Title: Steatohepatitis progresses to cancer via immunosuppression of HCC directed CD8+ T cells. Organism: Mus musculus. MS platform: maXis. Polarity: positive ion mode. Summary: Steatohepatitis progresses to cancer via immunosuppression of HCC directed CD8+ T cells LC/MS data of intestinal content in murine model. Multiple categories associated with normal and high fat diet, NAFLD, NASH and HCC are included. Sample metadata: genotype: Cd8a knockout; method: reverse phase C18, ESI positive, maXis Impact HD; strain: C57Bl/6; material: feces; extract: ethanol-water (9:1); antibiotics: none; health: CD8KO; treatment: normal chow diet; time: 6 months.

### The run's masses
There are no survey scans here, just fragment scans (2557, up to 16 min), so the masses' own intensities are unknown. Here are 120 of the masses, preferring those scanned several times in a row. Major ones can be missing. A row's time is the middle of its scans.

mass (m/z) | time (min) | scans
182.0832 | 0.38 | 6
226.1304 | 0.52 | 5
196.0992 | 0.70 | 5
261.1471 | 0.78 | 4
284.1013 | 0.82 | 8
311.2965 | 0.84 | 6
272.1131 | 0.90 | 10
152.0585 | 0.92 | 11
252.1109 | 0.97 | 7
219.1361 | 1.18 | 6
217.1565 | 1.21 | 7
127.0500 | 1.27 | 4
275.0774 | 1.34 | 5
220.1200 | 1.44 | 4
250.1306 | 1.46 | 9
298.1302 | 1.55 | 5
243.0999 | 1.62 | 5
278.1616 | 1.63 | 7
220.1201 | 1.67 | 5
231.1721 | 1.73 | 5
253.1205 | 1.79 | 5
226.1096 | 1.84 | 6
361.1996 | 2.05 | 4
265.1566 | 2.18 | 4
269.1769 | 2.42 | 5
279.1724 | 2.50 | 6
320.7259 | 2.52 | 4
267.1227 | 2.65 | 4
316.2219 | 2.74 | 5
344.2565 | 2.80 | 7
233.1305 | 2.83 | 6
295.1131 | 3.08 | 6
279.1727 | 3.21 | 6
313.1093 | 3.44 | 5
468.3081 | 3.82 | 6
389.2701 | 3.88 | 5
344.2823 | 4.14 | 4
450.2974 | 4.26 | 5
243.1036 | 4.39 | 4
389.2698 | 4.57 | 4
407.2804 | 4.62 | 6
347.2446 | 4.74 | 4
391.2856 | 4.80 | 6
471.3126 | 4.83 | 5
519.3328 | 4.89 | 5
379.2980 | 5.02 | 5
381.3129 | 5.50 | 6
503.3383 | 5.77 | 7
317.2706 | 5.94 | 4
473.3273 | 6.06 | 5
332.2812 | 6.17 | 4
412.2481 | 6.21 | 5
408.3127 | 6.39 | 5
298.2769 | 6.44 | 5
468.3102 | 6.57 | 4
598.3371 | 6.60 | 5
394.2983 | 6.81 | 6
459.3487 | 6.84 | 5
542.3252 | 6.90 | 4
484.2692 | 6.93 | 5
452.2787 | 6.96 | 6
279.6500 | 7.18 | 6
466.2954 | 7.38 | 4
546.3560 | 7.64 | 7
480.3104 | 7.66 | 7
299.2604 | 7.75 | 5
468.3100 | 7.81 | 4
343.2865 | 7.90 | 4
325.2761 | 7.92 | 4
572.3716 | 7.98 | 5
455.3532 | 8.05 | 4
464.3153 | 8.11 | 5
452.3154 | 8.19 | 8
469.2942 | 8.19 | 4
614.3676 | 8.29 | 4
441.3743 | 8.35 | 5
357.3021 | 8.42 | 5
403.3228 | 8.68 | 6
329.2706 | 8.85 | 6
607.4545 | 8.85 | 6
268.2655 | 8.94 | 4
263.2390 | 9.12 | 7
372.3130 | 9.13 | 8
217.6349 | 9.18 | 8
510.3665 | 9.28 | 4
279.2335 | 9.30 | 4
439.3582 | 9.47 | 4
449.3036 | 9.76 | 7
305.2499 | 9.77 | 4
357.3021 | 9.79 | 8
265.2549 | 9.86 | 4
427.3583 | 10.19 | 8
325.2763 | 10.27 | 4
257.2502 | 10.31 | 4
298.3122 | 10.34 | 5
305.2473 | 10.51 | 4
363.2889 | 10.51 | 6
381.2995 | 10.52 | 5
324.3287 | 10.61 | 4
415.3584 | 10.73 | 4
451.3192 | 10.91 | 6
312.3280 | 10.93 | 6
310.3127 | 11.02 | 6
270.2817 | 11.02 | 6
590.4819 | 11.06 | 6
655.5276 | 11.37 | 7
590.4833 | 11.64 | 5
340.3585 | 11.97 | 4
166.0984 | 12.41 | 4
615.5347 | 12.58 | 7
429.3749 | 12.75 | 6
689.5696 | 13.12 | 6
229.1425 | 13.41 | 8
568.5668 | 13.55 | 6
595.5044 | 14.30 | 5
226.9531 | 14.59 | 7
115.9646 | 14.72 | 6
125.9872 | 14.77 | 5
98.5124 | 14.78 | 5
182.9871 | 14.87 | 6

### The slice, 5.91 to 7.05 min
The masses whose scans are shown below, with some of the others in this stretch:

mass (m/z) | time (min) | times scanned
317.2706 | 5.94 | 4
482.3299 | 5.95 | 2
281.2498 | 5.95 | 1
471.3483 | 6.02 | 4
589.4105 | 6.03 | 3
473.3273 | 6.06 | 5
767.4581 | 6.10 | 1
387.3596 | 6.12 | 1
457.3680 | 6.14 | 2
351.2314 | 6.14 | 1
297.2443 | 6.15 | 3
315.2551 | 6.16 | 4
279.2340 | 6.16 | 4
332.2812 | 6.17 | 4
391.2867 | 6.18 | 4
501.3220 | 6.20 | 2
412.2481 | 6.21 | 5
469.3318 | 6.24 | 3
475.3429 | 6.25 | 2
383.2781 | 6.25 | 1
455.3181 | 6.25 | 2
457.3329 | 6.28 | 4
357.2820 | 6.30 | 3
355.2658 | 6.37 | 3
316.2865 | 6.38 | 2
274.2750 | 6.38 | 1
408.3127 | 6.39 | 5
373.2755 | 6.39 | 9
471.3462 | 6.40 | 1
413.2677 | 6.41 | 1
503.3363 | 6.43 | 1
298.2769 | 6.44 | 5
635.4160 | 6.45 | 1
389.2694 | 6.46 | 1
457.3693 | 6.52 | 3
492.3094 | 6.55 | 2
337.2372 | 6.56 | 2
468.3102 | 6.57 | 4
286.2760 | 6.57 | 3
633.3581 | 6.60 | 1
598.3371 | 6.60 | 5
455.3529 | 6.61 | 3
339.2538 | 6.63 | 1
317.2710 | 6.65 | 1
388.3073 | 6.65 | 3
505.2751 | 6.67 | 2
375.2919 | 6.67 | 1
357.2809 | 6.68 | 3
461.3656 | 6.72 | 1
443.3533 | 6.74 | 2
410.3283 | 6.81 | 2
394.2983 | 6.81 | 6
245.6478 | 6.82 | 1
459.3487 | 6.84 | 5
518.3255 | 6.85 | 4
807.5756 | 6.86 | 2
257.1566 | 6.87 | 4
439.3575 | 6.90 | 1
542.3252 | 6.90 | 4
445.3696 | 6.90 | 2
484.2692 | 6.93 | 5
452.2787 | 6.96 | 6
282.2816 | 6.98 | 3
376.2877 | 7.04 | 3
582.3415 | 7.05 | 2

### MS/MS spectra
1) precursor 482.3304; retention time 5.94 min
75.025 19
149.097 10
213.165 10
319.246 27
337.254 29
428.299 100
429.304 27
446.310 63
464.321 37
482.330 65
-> Tentatively CSCCNC(=O)CCC(C)C1CCC2C3C(O)CC4CC(O)CCC4(C)C3CC(O)C12C or a related isomer (C27H47NO4S, [M+H]+). Estimated probability 0.52. Class: Steroids and steroid derivatives.
Assigned peaks: 149.097 C10H13O+; 213.165 C16H21+; 337.254 C24H33O+; 428.299 C27H42NOS+ loss of 3 H2O; 446.310 C27H44NO2S+ loss of 2 H2O; 464.321 C27H46NO3S+ loss of H2O; 482.330 precursor
Possible structures for C27H47NO4S [M+H]+ (probability): 0.41 CSCCNC(=O)CCC(C)C1CCC2C3C(O)CC4CC(O)CCC4(C)C3CC(O)C12C; 0.12 CSCCNC(=O)CCC(C)C1CCC2C3C(O)C(O)C4CC(O)CCC4(C)C3CCC12C; 0.47 something else

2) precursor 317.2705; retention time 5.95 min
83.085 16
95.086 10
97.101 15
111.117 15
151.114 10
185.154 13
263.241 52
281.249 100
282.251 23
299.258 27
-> C18H37O4+; most likely C18H36O4 as [M+H]+. No structure assigned. Estimated probability 0.97. Class: Fatty Acyls.
Assigned peaks: 83.085 C6H11+; 95.086 C7H11+; 97.101 C7H13+; 111.117 C8H15+; 185.154 C11H21O2+; 281.249 C18H33O2+ loss of 2 H2O; 299.258 C18H35O3+ loss of H2O
Possible structures for C18H36O4 [M+H]+ (probability): 0.11 9,10-Dihydroxystearic acid, CCCCCCCCC(O)C(O)CCCCCCCC(=O)O; 0.08 10,13-dihydroxyoctadecanoic acid, CCCCCC(O)CCC(O)CCCCCCCCC(=O)O; 0.06 8,11-dihydroxyoctadecanoic acid, CCCCCCCC(O)CCC(O)CCCCCCC(=O)O; 0.06 10,12-dihydroxyoctadecanoic acid, CCCCCCC(O)CC(O)CCCCCCCCC(=O)O; 0.05 9,12-dihydroxy stearic acid, CCCCCCC(O)CCC(O)CCCCCCCC(=O)O; 0.64 something else

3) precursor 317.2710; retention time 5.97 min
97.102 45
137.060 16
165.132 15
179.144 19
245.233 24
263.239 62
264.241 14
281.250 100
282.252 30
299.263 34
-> Composition C18H37O4+; not identified further. This scan alone may not settle the call. Estimated probability 0.97.
Assigned peaks: 97.102 C7H13+; 263.239 C18H31O+ loss of 3 H2O; 281.250 C18H33O2+ loss of 2 H2O
Possible structures for C18H36O4 [M+H]+ (probability): 0.23 9,10-Dihydroxystearic acid, CCCCCCCCC(O)C(O)CCCCCCCC(=O)O; 0.05 12,17-dihydroxyoctadecanoic acid, CC(O)CCCCC(O)CCCCCCCCCCC(=O)O; 0.04 4,14-dihydroxy-octadecanoic acid, CCCCC(O)CCCCCCCCCC(O)CCC(=O)O; 0.04 12,13-dihydroxy stearic acid, CCCCCC(O)C(O)CCCCCCCCCCC(=O)O; 0.64 something else

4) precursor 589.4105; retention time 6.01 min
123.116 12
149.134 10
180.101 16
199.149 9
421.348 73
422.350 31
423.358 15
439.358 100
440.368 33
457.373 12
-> C35H57O7+; most likely C35H56O7 as [M+H]+. No structure assigned. Estimated probability 0.72.
Assigned peaks: 149.134 C11H17+; 199.149 C15H19+; 421.348 C30H45O+; 439.358 C30H47O2+; 457.373 C30H49O3+

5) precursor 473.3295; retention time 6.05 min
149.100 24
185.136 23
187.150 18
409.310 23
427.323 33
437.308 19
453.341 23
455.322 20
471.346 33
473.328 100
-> Best ion formula, uncertain: C29H45O5+.

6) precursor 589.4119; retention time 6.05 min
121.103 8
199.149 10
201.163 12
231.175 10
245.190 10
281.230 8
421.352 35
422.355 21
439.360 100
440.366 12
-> C35H57O7+; most likely C35H56O7 as [M+H]+. No structure assigned. Estimated probability 0.70.
Assigned peaks: 121.103 C9H13+; 199.149 C15H19+; 201.163 C15H21+; 231.175 C16H23O+; 245.190 C17H25O+; 281.230 C21H29+; 439.360 C30H47O2+

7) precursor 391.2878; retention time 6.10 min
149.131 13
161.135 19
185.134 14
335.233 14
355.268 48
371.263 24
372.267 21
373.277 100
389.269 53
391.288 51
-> Best ion formula, uncertain: C24H39O4+. Estimated probability 0.63.
Assigned peaks: 161.135 C12H17+; 185.134 C14H17+; 355.268 C24H35O2+ loss of 2 H2O; 373.277 C24H37O3+ loss of H2O; 391.288 precursor

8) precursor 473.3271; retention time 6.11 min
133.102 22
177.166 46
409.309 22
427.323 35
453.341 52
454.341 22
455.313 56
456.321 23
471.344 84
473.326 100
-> Composition C29H45O5+; not identified further.

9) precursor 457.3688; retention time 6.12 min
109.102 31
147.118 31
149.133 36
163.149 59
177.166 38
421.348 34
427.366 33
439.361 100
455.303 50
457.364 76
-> Precursor loses H2O to 439.361, 2 H2O to 421.348. Fragments with one fitting formula: 149.133 C11H17+, 147.118 C11H15+, 109.102 C8H13+. No formula scored well. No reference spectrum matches.

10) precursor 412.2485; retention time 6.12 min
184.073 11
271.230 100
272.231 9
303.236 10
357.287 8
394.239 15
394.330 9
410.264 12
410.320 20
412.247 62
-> Best ion formula, uncertain: C18H39NO7P+. Estimated probability 0.75. Class: Glycerophospholipids.
Assigned peaks: 184.073 C5H15NO4P+; 271.230 C16H31O3+; 394.239 C18H37NO6P+ loss of H2O; 412.247 precursor

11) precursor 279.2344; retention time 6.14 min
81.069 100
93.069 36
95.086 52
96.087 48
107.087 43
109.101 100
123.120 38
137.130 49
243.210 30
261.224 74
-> Precursor loses H2O to 261.224. Fragments with one fitting formula: 107.087 C8H11+, 95.086 C7H11+. No formula scored well. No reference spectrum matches.

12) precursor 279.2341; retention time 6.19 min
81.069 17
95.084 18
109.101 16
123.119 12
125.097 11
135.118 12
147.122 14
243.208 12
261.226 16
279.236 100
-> Fragments with one fitting formula: 135.118 C10H15+. No formula scored well. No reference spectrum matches.

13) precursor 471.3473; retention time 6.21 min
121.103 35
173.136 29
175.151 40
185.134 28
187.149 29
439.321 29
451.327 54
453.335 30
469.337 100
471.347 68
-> Composition C30H47O4+; not identified further. Estimated probability 0.97.
Assigned peaks: 121.103 C9H13+; 175.151 C13H19+; 185.134 C14H17+; 187.149 C14H19+; 439.321 C29H43O3+ loss of CH4O; 453.335 C30H45O3+ loss of H2O; 471.347 precursor

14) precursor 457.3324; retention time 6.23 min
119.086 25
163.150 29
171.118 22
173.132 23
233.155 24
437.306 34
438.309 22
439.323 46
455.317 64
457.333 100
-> C29H45O4+; most likely C29H44O4 as [M+H]+. No structure assigned. Estimated probability 0.84.
Assigned peaks: 119.086 C9H11+; 163.150 C12H19+; 171.118 C13H15+; 173.132 C13H17+; 233.155 C15H21O2+; 439.323 C29H43O3+ loss of H2O; 457.333 precursor
Possible structures for C29H44O4 [M+H]+ (probability): 0.27 30-Norhederagenin, C=C1CCC2(C(=O)O)CCC3(C)C(=CCC4C5(C)CCC(O)C(C)(CO)C5CCC43C)C2C1; 0.04 CC(=O)C1CCC2(C(=O)O)CCC3(C)C(CCC4C5(C)CCC(=O)C(C)(C)C5CCC43C)C12; 0.03 CC1=C2C3=CCC4C5(C)CC(O)C(O)C(C)C5CCC4(C)C3(C)CCC2(C(=O)O)CCC1C; 0.66 something else

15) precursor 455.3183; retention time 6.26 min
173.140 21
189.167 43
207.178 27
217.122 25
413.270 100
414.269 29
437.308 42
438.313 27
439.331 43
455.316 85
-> Best ion formula, uncertain: C29H43O4+. Estimated probability 0.57.
Assigned peaks: 217.122 C14H17O2+; 413.270 C26H37O4+ loss of C3H6; 437.308 C29H41O3+ loss of H2O; 455.316 precursor

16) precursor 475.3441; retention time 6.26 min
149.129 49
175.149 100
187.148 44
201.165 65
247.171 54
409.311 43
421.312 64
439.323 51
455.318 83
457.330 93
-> Precursor loses 2 H2O to 439.323, 3 H2O to 421.312. No formula scored well. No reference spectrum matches.

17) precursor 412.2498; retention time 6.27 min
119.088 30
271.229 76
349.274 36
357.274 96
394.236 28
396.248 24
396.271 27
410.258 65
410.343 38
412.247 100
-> Composition C18H39NO7P+; not identified further. This scan alone may not settle the call.

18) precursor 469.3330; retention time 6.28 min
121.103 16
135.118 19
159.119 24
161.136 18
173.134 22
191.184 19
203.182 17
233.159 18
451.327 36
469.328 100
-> Precursor loses H2O to 451.327. Fragments with one fitting formula: 173.134 C13H17+, 135.118 C10H15+, 121.103 C9H13+. No formula scored well. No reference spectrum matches.

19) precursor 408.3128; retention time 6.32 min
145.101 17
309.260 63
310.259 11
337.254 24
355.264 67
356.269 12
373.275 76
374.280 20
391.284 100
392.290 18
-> [M+NH4]+ of C24H38O4; best candidate, uncertain: 12-Ketolithocholic acid, CC(CCC(=O)O)C1CCC2C3CCC4CC(O)CCC4(C)C3CC(=O)C12C. Estimated probability 0.56.
Assigned peaks: 145.101 C11H13+; 309.260 C23H33+; 337.254 C24H33O+; 355.264 C24H35O2+ loss of 2 H2O + NH3; 373.275 C24H37O3+ loss of H2O + NH3; 391.284 C24H39O4+ loss of NH3
Possible structures for C24H38O4 [M+NH4]+ (probability): 0.56 12-Ketolithocholic acid, CC(CCC(=O)O)C1CCC2C3CCC4CC(O)CCC4(C)C3CC(=O)C12C; 0.07 7beta-Hydroxy-12-oxo-5beta-cholan-24-oic Acid, CC(CCC(=O)O)C1CCC2C3C(O)CC4CCCCC4(C)C3CC(=O)C12C; 0.06 3a,7k-chenodeoxy-cholic-acid, CC(CCC(=O)O)C1CCC2C3C(=O)CC4CC(O)CCC4(C)C3CCC12C; 0.31 something else

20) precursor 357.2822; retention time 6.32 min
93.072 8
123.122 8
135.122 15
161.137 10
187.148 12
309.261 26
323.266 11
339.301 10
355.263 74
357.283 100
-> Composition C24H37O2+; not identified further. This scan alone may not settle the call.

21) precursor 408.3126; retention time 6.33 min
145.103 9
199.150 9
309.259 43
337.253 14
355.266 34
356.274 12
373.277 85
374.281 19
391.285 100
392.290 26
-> [M+NH4]+ of C24H38O4; best candidate, uncertain: 12-Ketolithocholic acid, CC(CCC(=O)O)C1CCC2C3CCC4CC(O)CCC4(C)C3CC(=O)C12C. Estimated probability 0.55. Class: Steroids and steroid derivatives.
Assigned peaks: 145.103 C11H13+; 199.150 C15H19+; 309.259 C23H33+; 337.253 C24H33O+; 355.266 C24H35O2+ loss of 2 H2O + NH3; 373.277 C24H37O3+ loss of H2O + NH3; 391.285 C24H39O4+ loss of NH3
Possible structures for C24H38O4 [M+NH4]+ (probability): 0.55 12-Ketolithocholic acid, CC(CCC(=O)O)C1CCC2C3CCC4CC(O)CCC4(C)C3CC(=O)C12C; 0.07 7beta-Hydroxy-12-oxo-5beta-cholan-24-oic Acid, CC(CCC(=O)O)C1CCC2C3C(O)CC4CCCCC4(C)C3CC(=O)C12C; 0.06 3a,7k-chenodeoxy-cholic-acid, CC(CCC(=O)O)C1CCC2C3C(=O)CC4CC(O)CCC4(C)C3CCC12C; 0.32 something else

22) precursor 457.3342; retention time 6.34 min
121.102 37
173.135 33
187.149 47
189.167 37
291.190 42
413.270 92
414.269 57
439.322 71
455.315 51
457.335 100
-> Composition C29H45O4+; not identified further. This scan alone may not settle the call. Estimated probability 0.96.
Assigned peaks: 121.102 C9H13+; 173.135 C13H17+; 187.149 C14H19+; 413.270 C26H37O4+ loss of C3H8; 439.322 C29H43O3+ loss of H2O; 457.335 precursor

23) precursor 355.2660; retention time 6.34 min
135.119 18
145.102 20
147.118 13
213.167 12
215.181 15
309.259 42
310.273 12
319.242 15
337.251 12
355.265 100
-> Fragments with one fitting formula: 147.118 C11H15+, 145.102 C11H13+, 135.119 C10H15+. No formula scored well. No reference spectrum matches.

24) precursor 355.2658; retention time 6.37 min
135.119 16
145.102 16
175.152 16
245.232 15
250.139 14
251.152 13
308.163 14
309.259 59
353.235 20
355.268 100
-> Best ion formula, uncertain: C24H35O2+.

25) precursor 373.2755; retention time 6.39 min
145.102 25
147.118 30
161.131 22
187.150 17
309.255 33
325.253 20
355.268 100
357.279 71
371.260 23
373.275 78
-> Comes out with scan 19, and together they fit one molecule, C24H38O4, as [M+NH4]+ there and [M+H-H2O]+ here. That would make the ion C24H37O3+.

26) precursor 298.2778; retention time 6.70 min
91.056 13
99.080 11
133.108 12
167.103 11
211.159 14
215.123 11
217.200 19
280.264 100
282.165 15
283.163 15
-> Composition C18H36NO2+; not identified further. This scan alone may not settle the call.

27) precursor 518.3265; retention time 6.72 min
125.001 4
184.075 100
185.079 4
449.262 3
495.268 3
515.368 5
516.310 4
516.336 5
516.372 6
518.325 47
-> Probably LPC 18:3, C26H48NO7P, as [M+H]+. Estimated probability 0.80.

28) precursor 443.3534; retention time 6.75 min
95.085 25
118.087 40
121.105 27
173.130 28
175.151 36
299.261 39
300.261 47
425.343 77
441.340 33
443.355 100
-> Composition C29H47O3+; not identified further.

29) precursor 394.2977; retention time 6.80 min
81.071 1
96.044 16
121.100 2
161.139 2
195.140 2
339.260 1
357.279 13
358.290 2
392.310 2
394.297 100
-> Best ion formula, uncertain: C23H40NO4+. This scan alone may not settle the call.

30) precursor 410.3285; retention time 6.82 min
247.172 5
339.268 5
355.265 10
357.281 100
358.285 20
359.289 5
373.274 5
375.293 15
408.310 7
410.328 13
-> [M+NH4]+ of C24H40O4; probably ChenoDeoxyCholic acid, CC(CCC(=O)O)C1CCC2C3C(O)CC4CC(O)CCC4(C)C3CCC12C or a near isomer. Estimated probability 0.84. Class: Steroids and steroid derivatives.
Assigned peaks: 339.268 C24H35O+; 357.281 C24H37O2+ loss of 2 H2O + NH3; 375.293 C24H39O3+ loss of H2O + NH3; 410.328 precursor

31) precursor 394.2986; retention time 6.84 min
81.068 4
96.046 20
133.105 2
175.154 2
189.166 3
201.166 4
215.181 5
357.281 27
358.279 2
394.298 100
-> Best ion formula, uncertain: C23H40NO4+. This scan alone may not settle the call.

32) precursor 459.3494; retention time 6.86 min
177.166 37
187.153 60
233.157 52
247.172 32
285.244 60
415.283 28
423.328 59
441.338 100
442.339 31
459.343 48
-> C29H47O4+; most likely C29H46O4 as [M+H]+. No structure assigned. Estimated probability 0.79. Class: Prenol lipids.
Assigned peaks: 177.166 C13H21+; 233.157 C15H21O2+; 247.172 C16H23O2+; 285.244 C17H33O3+; 415.283 C26H39O4+ loss of C3H8; 423.328 C29H43O2+ loss of 2 H2O; 441.338 C29H45O3+ loss of H2O

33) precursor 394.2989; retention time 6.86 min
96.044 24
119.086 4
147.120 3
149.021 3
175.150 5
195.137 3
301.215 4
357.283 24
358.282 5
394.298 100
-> Best ion formula, uncertain: C23H40NO4+. This scan alone may not settle the call.

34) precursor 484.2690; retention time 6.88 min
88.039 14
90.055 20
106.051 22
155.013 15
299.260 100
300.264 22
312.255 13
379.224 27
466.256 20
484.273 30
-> A weak lead: LPS 15:0, C21H42NO9P, [M+H]+. Estimated probability 0.52.
Assigned peaks: 88.039 C3H6NO2+; 90.055 C3H8NO2+; 106.051 C3H8NO3+; 299.260 C18H35O3+; 312.255 C18H34NO3+; 379.224 C18H36O6P+; 466.256 C21H41NO8P+ loss of H2O; 484.273 precursor

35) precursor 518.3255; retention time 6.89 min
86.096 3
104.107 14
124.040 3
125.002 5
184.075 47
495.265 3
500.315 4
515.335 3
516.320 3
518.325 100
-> C26H49NO7P+; most likely C26H48NO7P as [M+H]+. No structure assigned. Estimated probability 0.85. Class: Glycerophospholipids.
Assigned peaks: 86.096 C5H12N+; 104.107 C5H14NO+; 124.040 C6H6NO2+; 125.002 C2H6O4P+; 500.315 C26H47NO6P+ loss of H2O; 518.325 precursor

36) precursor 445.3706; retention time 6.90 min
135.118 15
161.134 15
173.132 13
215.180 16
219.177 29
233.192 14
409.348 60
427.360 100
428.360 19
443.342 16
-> C29H49O3+; most likely C29H48O3 as [M+H]+. No structure assigned. Estimated probability 0.76.
Assigned peaks: 135.118 C10H15+; 161.134 C12H17+; 215.180 C16H23+; 219.177 C15H23O+; 233.192 C16H25O+; 409.348 C29H45O+ loss of 2 H2O; 427.360 C29H47O2+ loss of H2O

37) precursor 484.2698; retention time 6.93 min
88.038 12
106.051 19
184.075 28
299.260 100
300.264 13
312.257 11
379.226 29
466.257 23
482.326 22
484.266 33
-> A weak lead: LPS 15:0, C21H42NO9P, [M+H]+. Estimated probability 0.63.
Assigned peaks: 106.051 C3H8NO3+; 299.260 C18H35O3+; 312.257 C18H34NO3+; 379.226 C18H36O6P+; 466.257 C21H41NO8P+ loss of H2O; 484.266 precursor

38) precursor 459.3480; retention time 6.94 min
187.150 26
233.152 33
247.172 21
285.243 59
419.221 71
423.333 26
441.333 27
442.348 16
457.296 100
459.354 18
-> Best ion formula, uncertain: C29H47O4+.

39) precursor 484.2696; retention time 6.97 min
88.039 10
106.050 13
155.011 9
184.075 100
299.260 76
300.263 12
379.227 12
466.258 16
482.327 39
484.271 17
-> A weak lead: LPS 15:0, C21H42NO9P, [M+H]+. Estimated probability 0.65.
Assigned peaks: 88.039 C3H6NO2+; 106.050 C3H8NO3+; 155.011 C3H8O5P+; 184.075 C5H15NO4P+; 299.260 C18H35O3+; 379.227 C18H36O6P+; 466.258 C21H41NO8P+ loss of H2O; 484.271 precursor

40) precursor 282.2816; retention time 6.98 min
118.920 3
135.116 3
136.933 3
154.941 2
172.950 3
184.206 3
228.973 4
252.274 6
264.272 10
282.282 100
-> Composition C18H36NO+; not identified further. This scan alone may not settle the call.

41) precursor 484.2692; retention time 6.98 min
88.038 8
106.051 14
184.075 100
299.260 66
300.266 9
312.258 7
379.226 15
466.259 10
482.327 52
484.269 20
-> A weak lead: LPS 15:0, C21H42NO9P, [M+H]+. Estimated probability 0.66.
Assigned peaks: 106.051 C3H8NO3+; 184.075 C5H15NO4P+; 299.260 C18H35O3+; 379.226 C18H36O6P+; 466.259 C21H41NO8P+ loss of H2O; 484.269 precursor

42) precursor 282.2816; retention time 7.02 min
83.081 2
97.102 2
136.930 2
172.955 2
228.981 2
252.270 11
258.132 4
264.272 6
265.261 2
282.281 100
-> Best ion formula, uncertain: C18H36NO+.

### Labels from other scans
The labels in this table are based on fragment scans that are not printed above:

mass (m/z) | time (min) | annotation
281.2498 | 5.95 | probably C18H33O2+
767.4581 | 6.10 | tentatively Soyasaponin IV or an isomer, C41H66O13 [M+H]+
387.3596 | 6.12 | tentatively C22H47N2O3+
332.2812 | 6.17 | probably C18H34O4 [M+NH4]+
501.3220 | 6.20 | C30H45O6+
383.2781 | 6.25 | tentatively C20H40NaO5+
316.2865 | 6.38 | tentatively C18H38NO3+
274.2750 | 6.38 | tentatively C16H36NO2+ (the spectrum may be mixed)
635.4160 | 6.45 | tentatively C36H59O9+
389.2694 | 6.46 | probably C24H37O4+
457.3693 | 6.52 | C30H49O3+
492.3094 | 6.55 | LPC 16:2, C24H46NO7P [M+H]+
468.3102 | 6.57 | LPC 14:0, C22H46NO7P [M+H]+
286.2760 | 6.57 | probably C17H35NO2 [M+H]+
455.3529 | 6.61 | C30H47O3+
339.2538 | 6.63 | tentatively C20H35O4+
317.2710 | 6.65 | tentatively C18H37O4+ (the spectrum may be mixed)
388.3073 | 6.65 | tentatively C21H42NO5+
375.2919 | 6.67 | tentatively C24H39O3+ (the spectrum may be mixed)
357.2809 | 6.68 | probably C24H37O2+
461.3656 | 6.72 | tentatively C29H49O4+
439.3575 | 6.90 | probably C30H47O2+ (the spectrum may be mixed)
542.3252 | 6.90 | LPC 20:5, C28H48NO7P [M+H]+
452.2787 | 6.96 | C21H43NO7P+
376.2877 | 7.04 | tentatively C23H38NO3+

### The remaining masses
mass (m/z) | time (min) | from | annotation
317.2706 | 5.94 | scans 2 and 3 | probably C18H36O4 [M+H]+
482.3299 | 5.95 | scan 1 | tentatively CSCCNC(=O)CCC(C)C1CCC2C3C(O)CC4CC(O)CCC4(C)C3CC(O)C12C or an isomer, C27H47NO4S [M+H]+
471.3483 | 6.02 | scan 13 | C30H47O4+
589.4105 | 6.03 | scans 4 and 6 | probably C35H56O7 [M+H]+
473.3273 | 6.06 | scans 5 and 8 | tentatively C29H45O5+
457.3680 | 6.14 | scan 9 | unassigned
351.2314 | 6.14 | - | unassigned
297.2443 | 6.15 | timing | probably [M+H-H2O]+ of the molecule that gives 332.2812 (C18H34O4)
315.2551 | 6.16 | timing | probably [M+H]+ of the molecule that gives 332.2812 (C18H34O4)
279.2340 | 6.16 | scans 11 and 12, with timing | probably [M+H-2H2O]+ of the molecule that gives 332.2812 (C18H34O4)
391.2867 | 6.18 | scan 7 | tentatively C24H39O4+
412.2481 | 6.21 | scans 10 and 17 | tentatively C18H39NO7P+
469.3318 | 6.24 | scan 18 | unassigned
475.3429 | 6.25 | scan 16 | unassigned
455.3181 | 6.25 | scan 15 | tentatively C29H43O4+
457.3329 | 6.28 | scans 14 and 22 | probably C29H44O4 [M+H]+
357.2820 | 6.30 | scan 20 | probably C24H37O2+
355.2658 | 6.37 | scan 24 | tentatively C24H35O2+
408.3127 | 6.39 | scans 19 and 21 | tentatively 12-Ketolithocholic acid, C24H38O4 [M+NH4]+
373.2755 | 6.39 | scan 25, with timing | probably [M+H-H2O]+ of the molecule that gives 408.3127 (tentatively 12-Ketolithocholic acid)
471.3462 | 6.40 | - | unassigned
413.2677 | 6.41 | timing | probably [M+Na]+ of the molecule that gives 408.3127 (tentatively 12-Ketolithocholic acid)
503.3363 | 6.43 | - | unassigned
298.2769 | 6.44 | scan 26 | probably C18H36NO2+
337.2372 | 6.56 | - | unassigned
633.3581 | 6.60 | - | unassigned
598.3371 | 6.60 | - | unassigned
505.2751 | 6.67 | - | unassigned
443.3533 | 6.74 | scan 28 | probably C29H47O3+
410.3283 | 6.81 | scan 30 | likely ChenoDeoxyCholic acid or an isomer, C24H40O4 [M+NH4]+
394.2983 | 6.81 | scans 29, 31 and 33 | tentatively C23H40NO4+
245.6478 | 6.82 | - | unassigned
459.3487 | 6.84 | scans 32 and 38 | probably C29H46O4 [M+H]+
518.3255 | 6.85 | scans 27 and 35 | likely LPC 18:3, C26H48NO7P [M+H]+
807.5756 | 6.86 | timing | probably [2M+Na]+ of the molecule that gives 410.3283 (likely ChenoDeoxyCholic acid or an isomer)
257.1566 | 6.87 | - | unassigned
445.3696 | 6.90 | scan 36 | probably C29H48O3 [M+H]+
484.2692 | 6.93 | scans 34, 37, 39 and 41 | tentatively LPS 15:0, C21H42NO9P [M+H]+
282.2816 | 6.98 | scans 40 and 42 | probably C18H36NO+
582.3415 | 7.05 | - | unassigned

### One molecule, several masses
- At 6.17 min, 4 masses probably come from one molecule, C18H34O4: 332.2812 [M+NH4]+, 315.2551 [M+H]+, 297.2443 [M+H-H2O]+ and 279.2340 [M+H-2H2O]+.
- At 6.39 min, 3 masses probably come from one molecule, tentatively 12-Ketolithocholic acid (C24H38O4): 408.3127 [M+NH4]+, 413.2677 [M+Na]+ and 373.2755 [M+H-H2O]+.
- At 6.81 min, 2 masses probably come from one molecule, likely ChenoDeoxyCholic acid or an isomer (C24H40O4): 410.3283 [M+NH4]+ and 807.5756 [2M+Na]+.